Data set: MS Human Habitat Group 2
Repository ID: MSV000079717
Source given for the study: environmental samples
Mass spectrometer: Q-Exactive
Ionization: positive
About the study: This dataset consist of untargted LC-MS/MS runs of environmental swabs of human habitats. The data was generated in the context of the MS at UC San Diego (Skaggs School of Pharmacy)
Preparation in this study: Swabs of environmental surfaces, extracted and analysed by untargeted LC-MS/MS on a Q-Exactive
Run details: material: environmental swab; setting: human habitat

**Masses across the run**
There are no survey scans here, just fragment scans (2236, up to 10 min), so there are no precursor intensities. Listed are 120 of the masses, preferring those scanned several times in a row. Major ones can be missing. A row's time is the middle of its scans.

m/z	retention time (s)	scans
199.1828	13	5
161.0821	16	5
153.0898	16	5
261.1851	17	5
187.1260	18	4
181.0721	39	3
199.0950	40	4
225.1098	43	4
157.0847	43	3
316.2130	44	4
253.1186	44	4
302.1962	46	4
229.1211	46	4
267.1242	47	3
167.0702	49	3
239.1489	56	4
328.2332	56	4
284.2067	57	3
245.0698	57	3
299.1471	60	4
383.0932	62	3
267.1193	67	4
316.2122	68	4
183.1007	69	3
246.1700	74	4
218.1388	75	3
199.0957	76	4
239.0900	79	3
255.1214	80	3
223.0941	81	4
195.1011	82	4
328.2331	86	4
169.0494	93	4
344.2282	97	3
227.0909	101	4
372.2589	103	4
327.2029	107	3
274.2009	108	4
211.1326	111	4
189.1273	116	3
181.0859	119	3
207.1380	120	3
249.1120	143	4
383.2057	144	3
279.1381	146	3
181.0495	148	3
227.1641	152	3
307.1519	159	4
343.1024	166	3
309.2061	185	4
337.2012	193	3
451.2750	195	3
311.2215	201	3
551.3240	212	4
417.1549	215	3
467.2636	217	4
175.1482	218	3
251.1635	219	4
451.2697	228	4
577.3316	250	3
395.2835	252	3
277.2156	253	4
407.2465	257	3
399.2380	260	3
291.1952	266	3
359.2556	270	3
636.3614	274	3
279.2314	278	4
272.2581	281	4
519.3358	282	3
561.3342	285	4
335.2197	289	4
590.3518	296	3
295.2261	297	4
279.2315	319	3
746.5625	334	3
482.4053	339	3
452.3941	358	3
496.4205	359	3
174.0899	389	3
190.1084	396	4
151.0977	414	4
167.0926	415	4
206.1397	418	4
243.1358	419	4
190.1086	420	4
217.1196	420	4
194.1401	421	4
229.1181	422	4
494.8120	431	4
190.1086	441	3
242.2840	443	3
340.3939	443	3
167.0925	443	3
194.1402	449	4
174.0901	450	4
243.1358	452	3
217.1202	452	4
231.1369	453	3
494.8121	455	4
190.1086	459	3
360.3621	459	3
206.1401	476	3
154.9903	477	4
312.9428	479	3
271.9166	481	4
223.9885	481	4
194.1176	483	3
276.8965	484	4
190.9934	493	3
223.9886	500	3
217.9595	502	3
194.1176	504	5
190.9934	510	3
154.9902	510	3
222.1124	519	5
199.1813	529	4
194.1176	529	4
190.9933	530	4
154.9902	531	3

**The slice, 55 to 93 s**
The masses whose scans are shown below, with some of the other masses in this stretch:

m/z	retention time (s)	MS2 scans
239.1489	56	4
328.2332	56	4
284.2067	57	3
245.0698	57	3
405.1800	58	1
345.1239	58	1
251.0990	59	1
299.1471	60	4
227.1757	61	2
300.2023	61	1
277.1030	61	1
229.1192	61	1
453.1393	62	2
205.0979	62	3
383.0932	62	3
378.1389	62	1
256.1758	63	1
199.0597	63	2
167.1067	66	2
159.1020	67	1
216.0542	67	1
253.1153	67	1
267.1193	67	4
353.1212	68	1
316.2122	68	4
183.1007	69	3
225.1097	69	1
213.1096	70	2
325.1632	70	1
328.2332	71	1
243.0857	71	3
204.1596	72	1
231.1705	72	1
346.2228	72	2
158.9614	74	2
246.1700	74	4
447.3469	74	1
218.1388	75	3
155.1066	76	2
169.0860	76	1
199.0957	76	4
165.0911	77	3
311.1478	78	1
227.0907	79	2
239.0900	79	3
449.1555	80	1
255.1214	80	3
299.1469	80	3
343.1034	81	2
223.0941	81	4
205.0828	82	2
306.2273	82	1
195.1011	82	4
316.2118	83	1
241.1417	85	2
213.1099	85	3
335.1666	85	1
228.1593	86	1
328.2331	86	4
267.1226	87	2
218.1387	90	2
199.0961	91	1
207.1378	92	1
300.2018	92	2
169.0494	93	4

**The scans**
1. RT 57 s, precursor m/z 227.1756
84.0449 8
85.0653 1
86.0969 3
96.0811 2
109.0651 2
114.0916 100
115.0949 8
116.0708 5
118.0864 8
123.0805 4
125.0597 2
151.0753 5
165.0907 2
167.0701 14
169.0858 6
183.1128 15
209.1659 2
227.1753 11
The ion is C12H23N2O2+. Class: Carboxylic acids and derivatives.
Peak assignments:
84.0449 = C4H6NO+
114.0916 = C6H12NO+
116.0708 = C5H10NO2+
118.0864 = C5H12NO2+
183.1128 = C9H15N2O2+
227.1753 = precursor

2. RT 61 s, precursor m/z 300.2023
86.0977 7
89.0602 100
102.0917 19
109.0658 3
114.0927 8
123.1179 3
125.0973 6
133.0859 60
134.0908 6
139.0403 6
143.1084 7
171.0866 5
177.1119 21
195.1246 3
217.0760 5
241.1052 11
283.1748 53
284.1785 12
Small ions: 89.0602 C4H9O2+. Commonly read as 89.0602 (polyethylene glycol unit), though other structures fit. Formula: undetermined. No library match.

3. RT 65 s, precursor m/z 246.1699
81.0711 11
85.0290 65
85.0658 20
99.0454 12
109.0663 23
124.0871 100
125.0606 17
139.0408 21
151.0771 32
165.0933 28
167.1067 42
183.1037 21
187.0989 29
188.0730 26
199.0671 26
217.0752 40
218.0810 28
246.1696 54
Best ion formula, uncertain: C12H24NO4+.

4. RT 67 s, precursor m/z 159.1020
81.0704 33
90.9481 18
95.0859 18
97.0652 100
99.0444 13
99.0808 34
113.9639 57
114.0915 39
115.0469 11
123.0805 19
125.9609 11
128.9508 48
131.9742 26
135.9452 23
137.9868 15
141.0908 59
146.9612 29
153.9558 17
Ion C8H15O3+, likely [M+H]+ of C8H14O3; structure open. Much of the strong signal is not assigned to this ion.

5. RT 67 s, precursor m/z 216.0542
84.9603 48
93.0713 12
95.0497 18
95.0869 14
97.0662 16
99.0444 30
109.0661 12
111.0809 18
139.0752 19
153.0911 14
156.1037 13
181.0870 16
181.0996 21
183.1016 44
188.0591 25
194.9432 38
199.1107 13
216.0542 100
Neutral losses: CO to 188.0591. Small ions: 111.0809 C7H11O+, 99.0444 C5H7O2+, 95.0497 C6H7O+. Formula: undetermined. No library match.

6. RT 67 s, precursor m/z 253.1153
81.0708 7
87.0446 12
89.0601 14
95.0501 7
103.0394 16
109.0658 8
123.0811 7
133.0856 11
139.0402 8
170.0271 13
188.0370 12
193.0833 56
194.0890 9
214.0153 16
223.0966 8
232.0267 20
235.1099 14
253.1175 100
Small ions: 103.0394 C4H7O3+, 89.0601 C4H9O2+, 87.0446 C4H7O2+. Commonly read as 89.0601 (polyethylene glycol unit), though other structures fit. Formula: undetermined. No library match.

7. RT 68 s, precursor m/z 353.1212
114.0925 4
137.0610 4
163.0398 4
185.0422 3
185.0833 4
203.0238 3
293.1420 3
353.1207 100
Best ion formula, uncertain: C15H22NaO8+. Another ion of the same compound would help confirm this.

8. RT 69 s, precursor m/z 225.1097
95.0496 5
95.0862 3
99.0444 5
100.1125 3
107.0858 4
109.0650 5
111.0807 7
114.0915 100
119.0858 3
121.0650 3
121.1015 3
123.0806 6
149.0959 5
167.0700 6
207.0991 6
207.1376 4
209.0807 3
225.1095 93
Best ion formula, uncertain: C10H18NaO4+. Much of the strong signal is not assigned to this ion.

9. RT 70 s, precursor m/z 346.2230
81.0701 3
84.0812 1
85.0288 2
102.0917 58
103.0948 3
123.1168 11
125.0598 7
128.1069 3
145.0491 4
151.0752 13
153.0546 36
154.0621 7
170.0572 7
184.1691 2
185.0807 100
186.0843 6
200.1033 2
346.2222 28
Ion C17H32NO6+, likely [M+H]+ of C17H31NO6; structure open. A better scan would help confirm this.
Peak assignments:
102.0917 = C5H12NO+
123.1168 = C9H15+
125.0598 = C7H9O2+
151.0752 = C9H11O2+
153.0546 = C8H9O3+
185.0807 = C9H13O4+
346.2222 = precursor
Ranked candidates for C17H31NO6 [M+H]+:
0.13 CC1(C)CC(OC(=O)CCC(=O)OCCO)CC(C)(C)N1CCO (in silico)
0.04 CC1(C)CC(OCCOC(=O)CCC(=O)O)CC(C)(C)N1CCO (in silico)
0.83 none of these

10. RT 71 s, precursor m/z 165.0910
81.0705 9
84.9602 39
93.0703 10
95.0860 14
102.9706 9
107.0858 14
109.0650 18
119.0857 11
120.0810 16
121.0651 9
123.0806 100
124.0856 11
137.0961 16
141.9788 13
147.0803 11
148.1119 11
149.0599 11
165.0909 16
Neutral losses: H2O to 147.0803, CO to 137.0961, CH2O2 to 119.0857. Small ions: 121.0651 C8H9O+, 120.0810 C8H10N+, 119.0857 C9H11+, 109.0650 C7H9O+, 107.0858 C8H11+, 95.0860 C7H11+, 93.0703 C7H9+, 81.0705 C6H9+. Commonly read as 120.0810 (phenylalanine immonium), though other structures fit. Formula: undetermined. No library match.

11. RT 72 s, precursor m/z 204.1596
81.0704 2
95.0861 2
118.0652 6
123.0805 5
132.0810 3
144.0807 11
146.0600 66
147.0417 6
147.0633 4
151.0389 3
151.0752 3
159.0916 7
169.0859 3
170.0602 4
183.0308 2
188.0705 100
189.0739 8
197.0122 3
Best ion formula, uncertain: C10H22NO3+. The call may need more than this one scan. Much of the strong signal is not assigned to this ion.

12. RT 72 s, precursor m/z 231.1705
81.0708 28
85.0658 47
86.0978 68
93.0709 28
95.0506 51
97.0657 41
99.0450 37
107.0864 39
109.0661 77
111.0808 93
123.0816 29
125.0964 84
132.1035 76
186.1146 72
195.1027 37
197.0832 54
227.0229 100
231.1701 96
The ion is C11H23N2O3+. A better scan would help confirm this.

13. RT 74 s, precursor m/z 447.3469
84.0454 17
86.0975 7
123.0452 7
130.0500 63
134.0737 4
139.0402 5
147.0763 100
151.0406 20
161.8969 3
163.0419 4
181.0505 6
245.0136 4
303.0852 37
Small ions: 147.0763 C5H11N2O3+, 130.0500 C5H8NO3+. Formula: undetermined. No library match.

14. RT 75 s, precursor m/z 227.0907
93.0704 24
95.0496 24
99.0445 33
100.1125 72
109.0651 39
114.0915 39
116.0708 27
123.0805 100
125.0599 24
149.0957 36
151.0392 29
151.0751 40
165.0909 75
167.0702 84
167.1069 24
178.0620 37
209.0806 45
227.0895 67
Neutral losses: H2O to 209.0806, C2H4O2 to 167.0702, C5H8O4 to 95.0496. Small ions: 125.0599 C7H9O2+, 116.0708 C5H10NO2+, 109.0651 C7H9O+, 99.0445 C5H7O2+, 95.0496 C6H7O+, 93.0704 C7H9+. Formula: undetermined. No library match.

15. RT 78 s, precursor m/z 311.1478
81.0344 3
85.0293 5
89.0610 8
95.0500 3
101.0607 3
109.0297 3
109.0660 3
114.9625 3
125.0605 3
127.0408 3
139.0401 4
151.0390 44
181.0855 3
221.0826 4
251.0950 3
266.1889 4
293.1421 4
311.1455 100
Small ions: 125.0605 C7H9O2+, 95.0500 C6H7O+, 85.0293 C4H5O2+. Formula: undetermined. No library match.

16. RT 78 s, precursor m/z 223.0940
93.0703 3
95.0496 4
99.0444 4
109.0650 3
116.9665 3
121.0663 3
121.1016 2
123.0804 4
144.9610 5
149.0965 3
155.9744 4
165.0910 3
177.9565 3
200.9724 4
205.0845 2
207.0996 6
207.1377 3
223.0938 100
Best ion formula, uncertain: C10H16NaO4+.

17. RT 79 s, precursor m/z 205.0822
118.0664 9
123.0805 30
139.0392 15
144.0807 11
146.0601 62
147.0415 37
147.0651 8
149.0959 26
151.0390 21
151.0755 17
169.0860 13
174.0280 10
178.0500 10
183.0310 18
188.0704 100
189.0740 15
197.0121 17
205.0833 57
Best ion formula, uncertain: C10H14NaO3+. Much of the strong signal is not assigned to this ion.

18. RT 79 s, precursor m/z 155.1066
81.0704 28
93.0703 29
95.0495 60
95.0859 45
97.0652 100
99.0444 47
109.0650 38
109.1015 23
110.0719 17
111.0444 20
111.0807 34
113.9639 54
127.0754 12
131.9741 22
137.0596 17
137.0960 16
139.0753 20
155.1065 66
Ion C9H15O2+, likely [M+H]+ of C9H14O2; structure open.
Peak assignments:
81.0704 = C6H9+
93.0703 = C7H9+
95.0495 = C6H7O+
95.0859 = C7H11+
97.0652 = C6H9O+
99.0444 = C5H7O2+
109.0650 = C7H9O+
109.1015 = C8H13+
111.0444 = C6H7O2+
111.0807 = C7H11O+
127.0754 = C7H11O2+
137.0960 = C9H13O+
139.0753 = C8H11O2+
155.1065 = precursor

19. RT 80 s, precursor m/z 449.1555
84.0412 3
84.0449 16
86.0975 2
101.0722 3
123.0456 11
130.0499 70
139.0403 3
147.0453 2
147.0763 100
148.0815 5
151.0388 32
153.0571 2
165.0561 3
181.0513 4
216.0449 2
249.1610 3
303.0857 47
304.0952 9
Ion C21H25N2O9+, likely [M+H]+ of C21H24N2O9; structure open.
Peak assignments:
84.0449 = C4H6NO+
130.0499 = C5H8NO3+
147.0763 = C5H11N2O3+
151.0388 = C8H7O3+
303.0857 = C16H15O6+
Ranked candidates for C21H24N2O9 [M+H]+:
0.15 NC(=O)CCC(NCc1c(O)cc(O)c2c1OC(c1ccc(O)c(O)c1)C(O)C2)C(=O)O (in silico)
0.85 none of these

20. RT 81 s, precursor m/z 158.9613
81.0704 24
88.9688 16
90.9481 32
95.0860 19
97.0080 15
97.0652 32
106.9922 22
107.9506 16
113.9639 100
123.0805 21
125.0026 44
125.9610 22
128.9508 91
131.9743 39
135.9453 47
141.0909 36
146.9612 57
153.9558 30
Likely salt cluster ion.

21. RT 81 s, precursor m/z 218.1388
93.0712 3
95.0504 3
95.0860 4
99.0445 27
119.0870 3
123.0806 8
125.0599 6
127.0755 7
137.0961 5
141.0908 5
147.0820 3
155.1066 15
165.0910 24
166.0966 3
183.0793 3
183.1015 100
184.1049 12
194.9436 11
Ion C10H20NO4+, likely [M+NH4]+ of C10H16O4; structure open.
Peak assignments:
95.0860 = C7H11+
99.0445 = C5H7O2+
125.0599 = C7H9O2+
127.0755 = C7H11O2+
137.0961 = C9H13O+
141.0908 = C8H13O2+
155.1066 = C9H15O2+
165.0910 = C10H13O2+
183.1015 = C10H15O3+
Ranked candidates for C10H16O4 [M+NH4]+:
0.18 6,9-dioxo-decanoic acid, CC(=O)CCC(=O)CCCCC(=O)O
0.82 none of these

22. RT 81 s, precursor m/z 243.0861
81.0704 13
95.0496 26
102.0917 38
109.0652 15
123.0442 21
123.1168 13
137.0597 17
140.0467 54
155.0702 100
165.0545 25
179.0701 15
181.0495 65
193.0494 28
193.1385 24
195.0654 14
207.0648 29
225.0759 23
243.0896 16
Ion C11H15O6+, likely [M+H]+ of C11H14O6; structure open. Class: Organooxygen compounds.
Peak assignments:
81.0704 = C6H9+
95.0496 = C6H7O+
109.0652 = C7H9O+
123.0442 = C7H7O2+
137.0597 = C8H9O2+
140.0467 = C7H8O3+•
155.0702 = C8H11O3+
165.0545 = C9H9O3+
179.0701 = C10H11O3+
181.0495 = C9H9O4+
193.0494 = C10H9O4+
195.0654 = C10H11O4+
207.0648 = C11H11O4+
225.0759 = C11H13O5+
Ranked candidates for C11H14O6 [M+H]+:
0.48 2,3-dihydroxy-1-(4-hydroxy-3,5-dimethoxyphenyl)propan-1-one, COc1cc(C(=O)C(O)CO)cc(OC)c1O
0.04 methyl 2-hydroxy-2-(4-hydroxy-3,5-dimethoxyphenyl)acetate, COC(=O)C(O)c1cc(OC)c(O)c(OC)c1
0.48 none of these

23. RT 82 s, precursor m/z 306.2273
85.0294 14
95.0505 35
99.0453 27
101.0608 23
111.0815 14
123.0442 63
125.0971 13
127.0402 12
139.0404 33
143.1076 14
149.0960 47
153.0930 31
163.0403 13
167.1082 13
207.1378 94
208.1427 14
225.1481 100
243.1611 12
Best ion formula, uncertain: C15H32NO5+. The call may need more than this one scan.
Peak assignments:
85.0294 = C4H5O2+
111.0815 = C7H11O+
123.0442 = C7H7O2+
143.1076 = C8H15O2+
149.0960 = C10H13O+
207.1378 = C13H19O2+
225.1481 = C13H21O3+

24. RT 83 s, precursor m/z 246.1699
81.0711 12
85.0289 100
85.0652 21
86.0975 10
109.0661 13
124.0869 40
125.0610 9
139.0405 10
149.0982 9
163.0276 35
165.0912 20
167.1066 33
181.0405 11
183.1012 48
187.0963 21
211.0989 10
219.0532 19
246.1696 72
The ion is C12H24NO4+.
Peak assignments:
85.0289 = C4H5O2+
85.0652 = C5H9O+
86.0975 = C5H12N+
165.0912 = C10H13O2+
167.1066 = C10H15O2+
183.1012 = C10H15O3+
187.0963 = C9H15O4+
246.1696 = precursor

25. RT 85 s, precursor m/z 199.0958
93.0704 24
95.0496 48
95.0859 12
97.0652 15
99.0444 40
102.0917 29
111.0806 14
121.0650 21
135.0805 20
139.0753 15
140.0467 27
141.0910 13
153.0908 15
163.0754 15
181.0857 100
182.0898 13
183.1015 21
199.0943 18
The ion is C10H15O4+.
Peak assignments:
93.0704 = C7H9+
95.0496 = C6H7O+
95.0859 = C7H11+
97.0652 = C6H9O+
99.0444 = C5H7O2+
111.0806 = C7H11O+
121.0650 = C8H9O+
139.0753 = C8H11O2+
140.0467 = C7H8O3+•
141.0910 = C8H13O2+
153.0908 = C9H13O2+
163.0754 = C10H11O2+
181.0857 = C10H13O3+

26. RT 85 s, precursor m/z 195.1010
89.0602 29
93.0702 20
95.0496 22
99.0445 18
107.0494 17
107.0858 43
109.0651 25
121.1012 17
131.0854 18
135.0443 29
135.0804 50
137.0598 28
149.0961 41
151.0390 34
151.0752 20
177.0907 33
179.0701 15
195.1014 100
The ion is C11H15O3+.
Peak assignments:
93.0702 = C7H9+
95.0496 = C6H7O+
99.0445 = C5H7O2+
107.0494 = C7H7O+
107.0858 = C8H11+
109.0651 = C7H9O+
131.0854 = C10H11+
135.0443 = C8H7O2+
137.0598 = C8H9O2+
149.0961 = C10H13O+
151.0390 = C8H7O3+
151.0752 = C9H11O2+
177.0907 = C11H13O2+
179.0701 = C10H11O3+
195.1014 = precursor

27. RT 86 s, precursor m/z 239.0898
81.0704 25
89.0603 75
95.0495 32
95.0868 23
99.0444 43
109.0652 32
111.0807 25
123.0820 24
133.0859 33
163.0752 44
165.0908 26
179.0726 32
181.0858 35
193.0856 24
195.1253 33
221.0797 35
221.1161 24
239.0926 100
Neutral losses: H2O to 221.0797, CH2O2 to 193.0856, C2H2O3 to 165.0908. Small ions: 111.0807 C7H11O+, 109.0652 C7H9O+, 99.0444 C5H7O2+, 95.0495 C6H7O+, 89.0603 C4H9O2+, 81.0704 C6H9+. Commonly read as 89.0603 (polyethylene glycol unit), though other structures fit. Formula: undetermined. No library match.

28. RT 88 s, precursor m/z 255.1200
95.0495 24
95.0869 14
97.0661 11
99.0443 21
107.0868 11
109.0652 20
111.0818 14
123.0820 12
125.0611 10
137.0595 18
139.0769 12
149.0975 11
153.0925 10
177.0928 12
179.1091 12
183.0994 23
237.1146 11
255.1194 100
Best ion formula, uncertain: C11H20NaO5+. The call may need more than this one scan.

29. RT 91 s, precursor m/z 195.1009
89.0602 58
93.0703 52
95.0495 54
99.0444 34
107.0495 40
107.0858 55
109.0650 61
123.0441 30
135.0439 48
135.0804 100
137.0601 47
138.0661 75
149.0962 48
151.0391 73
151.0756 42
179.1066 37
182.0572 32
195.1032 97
Ion C11H15O3+, likely [M+H]+ of C11H14O3; structure open.
Peak assignments:
93.0703 = C7H9+
95.0495 = C6H7O+
99.0444 = C5H7O2+
107.0495 = C7H7O+
107.0858 = C8H11+
109.0650 = C7H9O+
123.0441 = C7H7O2+
135.0439 = C8H7O2+
137.0601 = C8H9O2+
149.0962 = C10H13O+
151.0391 = C8H7O3+
151.0756 = C9H11O2+
195.1032 = precursor

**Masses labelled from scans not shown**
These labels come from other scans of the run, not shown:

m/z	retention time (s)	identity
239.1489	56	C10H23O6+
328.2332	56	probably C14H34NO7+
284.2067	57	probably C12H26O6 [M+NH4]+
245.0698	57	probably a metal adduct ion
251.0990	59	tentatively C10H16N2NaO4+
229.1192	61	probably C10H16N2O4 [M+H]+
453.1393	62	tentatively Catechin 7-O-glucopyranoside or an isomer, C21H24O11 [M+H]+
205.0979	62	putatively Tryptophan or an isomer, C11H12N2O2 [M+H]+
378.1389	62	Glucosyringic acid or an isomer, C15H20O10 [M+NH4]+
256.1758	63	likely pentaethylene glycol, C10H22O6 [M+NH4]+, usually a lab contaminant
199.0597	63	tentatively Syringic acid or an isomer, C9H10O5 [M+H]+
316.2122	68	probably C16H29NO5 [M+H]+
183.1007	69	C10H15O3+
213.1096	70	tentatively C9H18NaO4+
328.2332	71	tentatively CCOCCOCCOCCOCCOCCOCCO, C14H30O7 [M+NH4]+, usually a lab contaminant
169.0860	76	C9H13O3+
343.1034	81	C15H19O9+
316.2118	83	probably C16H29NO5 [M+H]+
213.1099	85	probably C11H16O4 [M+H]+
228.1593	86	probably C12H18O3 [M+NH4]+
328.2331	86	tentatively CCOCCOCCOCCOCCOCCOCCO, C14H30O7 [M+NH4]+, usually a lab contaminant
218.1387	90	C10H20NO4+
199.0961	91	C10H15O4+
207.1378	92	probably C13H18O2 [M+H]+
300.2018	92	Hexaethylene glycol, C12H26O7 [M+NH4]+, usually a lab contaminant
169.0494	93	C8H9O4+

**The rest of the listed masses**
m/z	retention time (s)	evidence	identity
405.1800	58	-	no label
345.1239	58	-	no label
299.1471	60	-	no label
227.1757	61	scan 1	C12H23N2O2+
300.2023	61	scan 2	no label
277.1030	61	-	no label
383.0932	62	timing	probably [M+Na]+ of the molecule that gives 378.1389 (Glucosyringic acid or an isomer)
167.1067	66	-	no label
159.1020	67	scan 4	probably C8H14O3 [M+H]+ (the spectrum may be mixed)
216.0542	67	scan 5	no label
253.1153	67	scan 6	no label
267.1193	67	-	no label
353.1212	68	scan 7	tentatively C15H22NaO8+
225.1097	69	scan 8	tentatively C10H18NaO4+ (the spectrum may be mixed)
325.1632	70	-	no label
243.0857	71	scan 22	probably C11H14O6 [M+H]+
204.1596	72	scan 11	tentatively C10H22NO3+ (the spectrum may be mixed)
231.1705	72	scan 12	probably C11H23N2O3+
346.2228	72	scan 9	probably C17H31NO6 [M+H]+
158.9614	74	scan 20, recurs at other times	probably a salt cluster ion (perhaps background, or a peak's tail)
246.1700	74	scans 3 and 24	tentatively C12H24NO4+
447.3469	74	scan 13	no label
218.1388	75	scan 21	probably C10H16O4 [M+NH4]+
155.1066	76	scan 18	probably C9H14O2 [M+H]+
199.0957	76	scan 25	C10H15O4+
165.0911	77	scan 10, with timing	probably [M+H-2H2O]+ of the molecule that gives 218.1388 (C10H16O4)
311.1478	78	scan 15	no label
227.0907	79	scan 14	no label
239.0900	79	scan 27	no label
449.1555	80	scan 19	probably C21H24N2O9 [M+H]+
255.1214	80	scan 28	tentatively C11H20NaO5+
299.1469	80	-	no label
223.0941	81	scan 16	tentatively C10H16NaO4+
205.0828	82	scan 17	tentatively C10H14NaO3+ (the spectrum may be mixed)
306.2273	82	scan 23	tentatively C15H32NO5+
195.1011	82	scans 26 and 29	probably C11H14O3 [M+H]+
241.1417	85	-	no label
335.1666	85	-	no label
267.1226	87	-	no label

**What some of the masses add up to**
- At 62 s, 2 masses probably come from one molecule, Glucosyringic acid or an isomer (C15H20O10): 378.1389 [M+NH4]+ and 383.0932 [M+Na]+.
- At 75 s, 2 masses probably come from one molecule, C10H16O4: 218.1388 [M+NH4]+ and 165.0911 [M+H-2H2O]+.